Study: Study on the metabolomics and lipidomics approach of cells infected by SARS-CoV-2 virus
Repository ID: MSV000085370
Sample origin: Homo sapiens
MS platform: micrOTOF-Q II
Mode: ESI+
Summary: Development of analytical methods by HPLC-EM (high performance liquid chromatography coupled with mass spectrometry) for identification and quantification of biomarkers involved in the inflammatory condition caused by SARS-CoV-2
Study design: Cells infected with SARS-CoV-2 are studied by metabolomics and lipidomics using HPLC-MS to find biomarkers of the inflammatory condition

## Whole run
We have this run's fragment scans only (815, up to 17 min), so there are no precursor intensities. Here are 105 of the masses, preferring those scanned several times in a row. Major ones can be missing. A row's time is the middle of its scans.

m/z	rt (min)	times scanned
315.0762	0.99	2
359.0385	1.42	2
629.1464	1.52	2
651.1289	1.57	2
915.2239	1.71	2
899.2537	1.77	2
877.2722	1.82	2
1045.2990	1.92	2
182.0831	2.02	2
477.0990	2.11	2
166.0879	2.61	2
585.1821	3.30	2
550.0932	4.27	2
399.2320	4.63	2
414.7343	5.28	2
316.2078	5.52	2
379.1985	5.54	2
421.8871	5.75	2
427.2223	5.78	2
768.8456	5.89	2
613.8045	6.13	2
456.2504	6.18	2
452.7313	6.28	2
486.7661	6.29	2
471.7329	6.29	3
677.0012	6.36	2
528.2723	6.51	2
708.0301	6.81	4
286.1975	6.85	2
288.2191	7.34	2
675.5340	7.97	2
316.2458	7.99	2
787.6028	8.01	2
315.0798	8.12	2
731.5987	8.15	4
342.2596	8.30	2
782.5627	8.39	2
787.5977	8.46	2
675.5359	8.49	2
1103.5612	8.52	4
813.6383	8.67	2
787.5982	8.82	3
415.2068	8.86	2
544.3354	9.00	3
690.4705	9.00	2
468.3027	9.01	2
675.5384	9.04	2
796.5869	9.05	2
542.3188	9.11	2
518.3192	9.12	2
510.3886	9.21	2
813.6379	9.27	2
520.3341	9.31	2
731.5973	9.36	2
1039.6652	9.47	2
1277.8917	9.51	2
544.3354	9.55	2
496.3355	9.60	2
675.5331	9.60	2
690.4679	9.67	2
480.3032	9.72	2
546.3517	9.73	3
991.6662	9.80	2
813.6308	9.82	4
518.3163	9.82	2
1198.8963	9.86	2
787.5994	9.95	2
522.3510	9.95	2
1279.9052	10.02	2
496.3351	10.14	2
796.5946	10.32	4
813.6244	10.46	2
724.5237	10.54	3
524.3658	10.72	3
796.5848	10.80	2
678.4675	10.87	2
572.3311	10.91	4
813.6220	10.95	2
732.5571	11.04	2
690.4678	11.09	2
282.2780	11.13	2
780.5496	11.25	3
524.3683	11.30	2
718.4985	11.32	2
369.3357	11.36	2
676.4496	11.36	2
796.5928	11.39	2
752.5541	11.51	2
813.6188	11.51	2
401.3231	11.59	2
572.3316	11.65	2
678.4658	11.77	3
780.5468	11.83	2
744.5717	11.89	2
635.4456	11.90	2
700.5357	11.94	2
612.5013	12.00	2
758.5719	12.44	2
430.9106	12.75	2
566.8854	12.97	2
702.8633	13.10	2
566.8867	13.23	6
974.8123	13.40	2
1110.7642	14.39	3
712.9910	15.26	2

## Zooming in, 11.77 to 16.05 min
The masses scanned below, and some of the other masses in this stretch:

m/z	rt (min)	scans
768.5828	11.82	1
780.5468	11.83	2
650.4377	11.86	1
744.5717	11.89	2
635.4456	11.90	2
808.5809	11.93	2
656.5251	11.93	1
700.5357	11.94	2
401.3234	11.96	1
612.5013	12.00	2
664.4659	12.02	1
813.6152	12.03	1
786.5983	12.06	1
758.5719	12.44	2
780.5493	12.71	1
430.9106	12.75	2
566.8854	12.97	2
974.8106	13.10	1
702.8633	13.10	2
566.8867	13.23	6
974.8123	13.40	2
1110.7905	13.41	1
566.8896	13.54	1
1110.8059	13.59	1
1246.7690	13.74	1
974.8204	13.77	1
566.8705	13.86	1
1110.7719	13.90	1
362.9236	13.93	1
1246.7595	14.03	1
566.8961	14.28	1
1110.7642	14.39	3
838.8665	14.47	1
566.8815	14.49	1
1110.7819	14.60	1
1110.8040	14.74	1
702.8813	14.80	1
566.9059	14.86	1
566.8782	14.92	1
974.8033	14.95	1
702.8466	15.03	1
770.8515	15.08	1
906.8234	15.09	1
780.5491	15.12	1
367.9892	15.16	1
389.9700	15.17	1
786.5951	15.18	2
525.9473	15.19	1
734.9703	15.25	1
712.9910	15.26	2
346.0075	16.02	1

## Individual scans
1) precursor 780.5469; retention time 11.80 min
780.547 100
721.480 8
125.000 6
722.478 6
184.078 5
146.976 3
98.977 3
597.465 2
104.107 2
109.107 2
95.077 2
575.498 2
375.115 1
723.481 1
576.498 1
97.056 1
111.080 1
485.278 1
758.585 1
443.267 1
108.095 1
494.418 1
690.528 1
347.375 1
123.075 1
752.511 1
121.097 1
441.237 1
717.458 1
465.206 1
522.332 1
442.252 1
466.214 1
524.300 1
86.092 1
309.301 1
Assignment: Tentatively the lipid PC 36:5 (C44H79NO8P, [M]+).

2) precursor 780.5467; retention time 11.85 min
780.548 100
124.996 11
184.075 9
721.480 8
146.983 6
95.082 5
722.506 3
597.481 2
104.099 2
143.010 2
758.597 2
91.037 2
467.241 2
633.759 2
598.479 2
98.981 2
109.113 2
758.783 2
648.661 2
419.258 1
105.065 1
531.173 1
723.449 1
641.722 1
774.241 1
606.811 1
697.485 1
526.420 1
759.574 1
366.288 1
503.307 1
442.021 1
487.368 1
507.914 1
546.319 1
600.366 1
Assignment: The ion is C44H79NO8P+.

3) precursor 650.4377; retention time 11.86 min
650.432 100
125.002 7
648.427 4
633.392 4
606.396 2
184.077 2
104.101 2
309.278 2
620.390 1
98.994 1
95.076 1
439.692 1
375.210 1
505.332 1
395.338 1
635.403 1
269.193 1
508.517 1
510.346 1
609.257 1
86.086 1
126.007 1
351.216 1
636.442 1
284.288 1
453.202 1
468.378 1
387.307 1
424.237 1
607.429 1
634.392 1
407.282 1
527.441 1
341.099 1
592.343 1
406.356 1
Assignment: Ion formula probably C33H65NO9P+. A better scan would help confirm this.

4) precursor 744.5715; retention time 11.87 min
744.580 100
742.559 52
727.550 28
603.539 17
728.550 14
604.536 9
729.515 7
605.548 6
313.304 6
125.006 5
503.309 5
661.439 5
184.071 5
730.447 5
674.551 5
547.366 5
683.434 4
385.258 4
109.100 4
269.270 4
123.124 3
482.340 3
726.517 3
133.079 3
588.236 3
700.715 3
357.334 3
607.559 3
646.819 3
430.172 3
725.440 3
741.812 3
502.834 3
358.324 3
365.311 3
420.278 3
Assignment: By mass alone: 109.100 C8H13+. Tentative formulas, best first: C45H78NO7+ 0.33.

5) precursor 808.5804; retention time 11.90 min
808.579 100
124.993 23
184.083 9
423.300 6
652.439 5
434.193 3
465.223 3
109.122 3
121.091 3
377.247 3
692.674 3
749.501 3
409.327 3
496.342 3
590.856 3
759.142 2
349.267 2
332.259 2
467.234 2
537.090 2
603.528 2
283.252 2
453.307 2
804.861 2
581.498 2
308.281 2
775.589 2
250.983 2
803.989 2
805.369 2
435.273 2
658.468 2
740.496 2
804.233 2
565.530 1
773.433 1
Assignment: Ion formula probably C46H83NO8P+. A better scan would help confirm this.

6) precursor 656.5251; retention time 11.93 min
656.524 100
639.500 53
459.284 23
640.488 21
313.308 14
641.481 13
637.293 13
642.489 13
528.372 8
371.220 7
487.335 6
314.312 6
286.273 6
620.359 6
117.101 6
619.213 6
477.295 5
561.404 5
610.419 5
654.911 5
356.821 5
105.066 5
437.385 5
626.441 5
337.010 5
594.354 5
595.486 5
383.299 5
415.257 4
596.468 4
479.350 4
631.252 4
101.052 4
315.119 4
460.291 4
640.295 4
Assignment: Precursor loses NH3 to 639.500. By mass alone: 117.101 C5H13N2O+.

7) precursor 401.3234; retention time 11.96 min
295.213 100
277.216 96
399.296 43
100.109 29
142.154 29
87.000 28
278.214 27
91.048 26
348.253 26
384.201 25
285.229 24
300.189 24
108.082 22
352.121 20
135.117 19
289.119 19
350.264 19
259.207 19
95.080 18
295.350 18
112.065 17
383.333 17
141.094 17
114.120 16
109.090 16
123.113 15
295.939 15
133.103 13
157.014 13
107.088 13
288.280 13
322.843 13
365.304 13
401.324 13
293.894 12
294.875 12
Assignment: Precursor loses 2 H2O to 365.304. By mass alone: 135.117 C10H15+.

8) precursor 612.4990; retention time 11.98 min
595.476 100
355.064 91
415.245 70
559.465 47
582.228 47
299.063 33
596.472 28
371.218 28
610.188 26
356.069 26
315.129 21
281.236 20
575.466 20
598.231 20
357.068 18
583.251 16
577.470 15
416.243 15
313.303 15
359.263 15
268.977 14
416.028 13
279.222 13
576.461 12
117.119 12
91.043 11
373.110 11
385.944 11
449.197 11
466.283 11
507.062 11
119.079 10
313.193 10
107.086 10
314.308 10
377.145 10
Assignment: Ion formula probably C32H70NO9+. This spectrum alone may not be enough to confirm it. Much of the strong signal is not assigned to this ion.

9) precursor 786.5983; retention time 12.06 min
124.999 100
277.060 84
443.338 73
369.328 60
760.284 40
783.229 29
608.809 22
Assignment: Ion formula probably C44H85NO8P+. A better scan would help confirm this. (p = 0.78).
Annotated peaks: 277.060: C14H14O4P+ | 124.999: C2H6O4P+

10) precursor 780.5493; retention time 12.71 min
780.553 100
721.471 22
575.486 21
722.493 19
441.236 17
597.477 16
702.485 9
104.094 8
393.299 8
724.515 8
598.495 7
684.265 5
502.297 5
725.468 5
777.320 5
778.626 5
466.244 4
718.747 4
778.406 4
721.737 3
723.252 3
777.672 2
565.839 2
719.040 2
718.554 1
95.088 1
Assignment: Ion formula probably C44H79NO8P+. This spectrum alone may not be enough to confirm it.

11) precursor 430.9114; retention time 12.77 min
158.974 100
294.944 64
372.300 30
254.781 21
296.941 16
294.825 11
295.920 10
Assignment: Reads as salt cluster ion. A better scan would help confirm this. (p = 0.61)

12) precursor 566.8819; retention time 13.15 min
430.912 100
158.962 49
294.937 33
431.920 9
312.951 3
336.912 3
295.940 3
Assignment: Reads as inorganic or metal-containing ion. (p = 0.80)

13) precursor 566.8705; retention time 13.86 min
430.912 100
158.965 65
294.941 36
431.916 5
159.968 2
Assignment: Reads as inorganic or metal-containing ion. (p = 0.80)

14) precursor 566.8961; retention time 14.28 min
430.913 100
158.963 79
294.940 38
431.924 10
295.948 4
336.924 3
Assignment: Reads as inorganic or metal-containing ion. (p = 0.80)

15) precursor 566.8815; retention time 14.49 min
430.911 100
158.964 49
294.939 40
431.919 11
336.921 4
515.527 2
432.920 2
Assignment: Reads as inorganic or metal-containing ion. (p = 0.80)

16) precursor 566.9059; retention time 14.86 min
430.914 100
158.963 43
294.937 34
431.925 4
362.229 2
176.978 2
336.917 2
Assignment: Reads as inorganic or metal-containing ion. (p = 0.80)

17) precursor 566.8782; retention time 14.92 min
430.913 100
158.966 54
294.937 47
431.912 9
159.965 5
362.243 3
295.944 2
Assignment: Reads as inorganic or metal-containing ion. (p = 0.80)

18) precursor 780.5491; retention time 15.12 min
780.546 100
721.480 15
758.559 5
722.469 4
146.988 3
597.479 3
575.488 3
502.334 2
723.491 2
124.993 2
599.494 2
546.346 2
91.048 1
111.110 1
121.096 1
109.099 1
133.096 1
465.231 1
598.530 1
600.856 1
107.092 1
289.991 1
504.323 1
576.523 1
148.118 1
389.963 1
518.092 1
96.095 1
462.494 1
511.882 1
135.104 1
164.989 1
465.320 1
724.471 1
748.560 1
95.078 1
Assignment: Ion formula probably C42H80NNaO8P+. A better scan would help confirm this.

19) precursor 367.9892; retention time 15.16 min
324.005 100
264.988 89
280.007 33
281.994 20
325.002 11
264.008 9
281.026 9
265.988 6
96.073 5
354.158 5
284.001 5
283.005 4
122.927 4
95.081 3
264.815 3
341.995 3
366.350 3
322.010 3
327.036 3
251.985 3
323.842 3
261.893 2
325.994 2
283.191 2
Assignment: Likely iron adduct ion: FeC9H14NO11+. A better scan would help confirm this. (p = 0.65)

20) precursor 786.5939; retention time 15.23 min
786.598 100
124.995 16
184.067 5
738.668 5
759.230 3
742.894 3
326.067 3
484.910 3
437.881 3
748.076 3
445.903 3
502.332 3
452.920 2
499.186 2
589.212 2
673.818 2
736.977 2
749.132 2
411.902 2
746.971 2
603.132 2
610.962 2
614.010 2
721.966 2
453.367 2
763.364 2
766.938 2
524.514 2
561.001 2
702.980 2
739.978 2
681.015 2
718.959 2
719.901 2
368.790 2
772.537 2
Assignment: Ion formula probably C44H85NO8P+.

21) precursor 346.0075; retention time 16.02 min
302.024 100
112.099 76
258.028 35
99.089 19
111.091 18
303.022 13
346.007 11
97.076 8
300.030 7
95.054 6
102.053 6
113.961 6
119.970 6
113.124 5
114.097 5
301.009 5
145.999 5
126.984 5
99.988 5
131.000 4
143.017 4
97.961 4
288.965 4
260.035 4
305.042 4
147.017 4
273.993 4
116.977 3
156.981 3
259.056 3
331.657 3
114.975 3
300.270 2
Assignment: By mass alone: 111.091 C6H11N2+, 97.076 C5H9N2+.

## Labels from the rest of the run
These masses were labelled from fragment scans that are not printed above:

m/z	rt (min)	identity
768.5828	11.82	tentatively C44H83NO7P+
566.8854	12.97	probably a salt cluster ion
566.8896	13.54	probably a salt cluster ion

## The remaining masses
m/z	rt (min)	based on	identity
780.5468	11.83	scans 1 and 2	tentatively PC 36:5, C44H79NO8P [M]+
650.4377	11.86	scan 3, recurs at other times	tentatively C33H65NO9P+ (perhaps background, or a peak's tail)
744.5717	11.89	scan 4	unknown
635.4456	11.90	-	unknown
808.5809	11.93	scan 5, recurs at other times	tentatively C46H83NO8P+ (perhaps background, or a peak's tail)
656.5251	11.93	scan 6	unknown
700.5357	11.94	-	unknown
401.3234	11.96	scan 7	unknown
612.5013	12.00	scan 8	tentatively C32H70NO9+ (the spectrum may be mixed)
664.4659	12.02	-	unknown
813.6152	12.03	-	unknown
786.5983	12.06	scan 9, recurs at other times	tentatively C44H85NO8P+ (perhaps background, or a peak's tail)
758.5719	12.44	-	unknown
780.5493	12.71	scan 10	tentatively C44H79NO8P+
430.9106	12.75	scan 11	probably a salt cluster ion
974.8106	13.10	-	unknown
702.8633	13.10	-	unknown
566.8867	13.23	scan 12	probably an inorganic or metal-containing ion
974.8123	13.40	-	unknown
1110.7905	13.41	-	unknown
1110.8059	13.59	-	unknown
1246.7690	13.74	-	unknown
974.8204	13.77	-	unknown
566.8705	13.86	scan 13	probably an inorganic or metal-containing ion
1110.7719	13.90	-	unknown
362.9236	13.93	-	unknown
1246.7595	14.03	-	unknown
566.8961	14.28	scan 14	probably an inorganic or metal-containing ion
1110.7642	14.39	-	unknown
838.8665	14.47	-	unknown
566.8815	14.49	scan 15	probably an inorganic or metal-containing ion
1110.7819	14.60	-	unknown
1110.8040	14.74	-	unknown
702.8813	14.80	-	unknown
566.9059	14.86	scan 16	probably an inorganic or metal-containing ion
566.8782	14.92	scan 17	probably an inorganic or metal-containing ion
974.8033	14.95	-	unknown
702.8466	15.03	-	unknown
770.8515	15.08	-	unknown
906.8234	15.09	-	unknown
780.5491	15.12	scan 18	tentatively C42H80NNaO8P+
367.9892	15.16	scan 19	probably an iron adduct ion
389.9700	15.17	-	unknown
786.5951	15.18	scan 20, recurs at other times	tentatively C44H85NO8P+ (perhaps background, or a peak's tail)
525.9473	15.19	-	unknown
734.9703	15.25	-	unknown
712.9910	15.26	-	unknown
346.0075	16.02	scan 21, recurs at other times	unknown (perhaps background, or a peak's tail)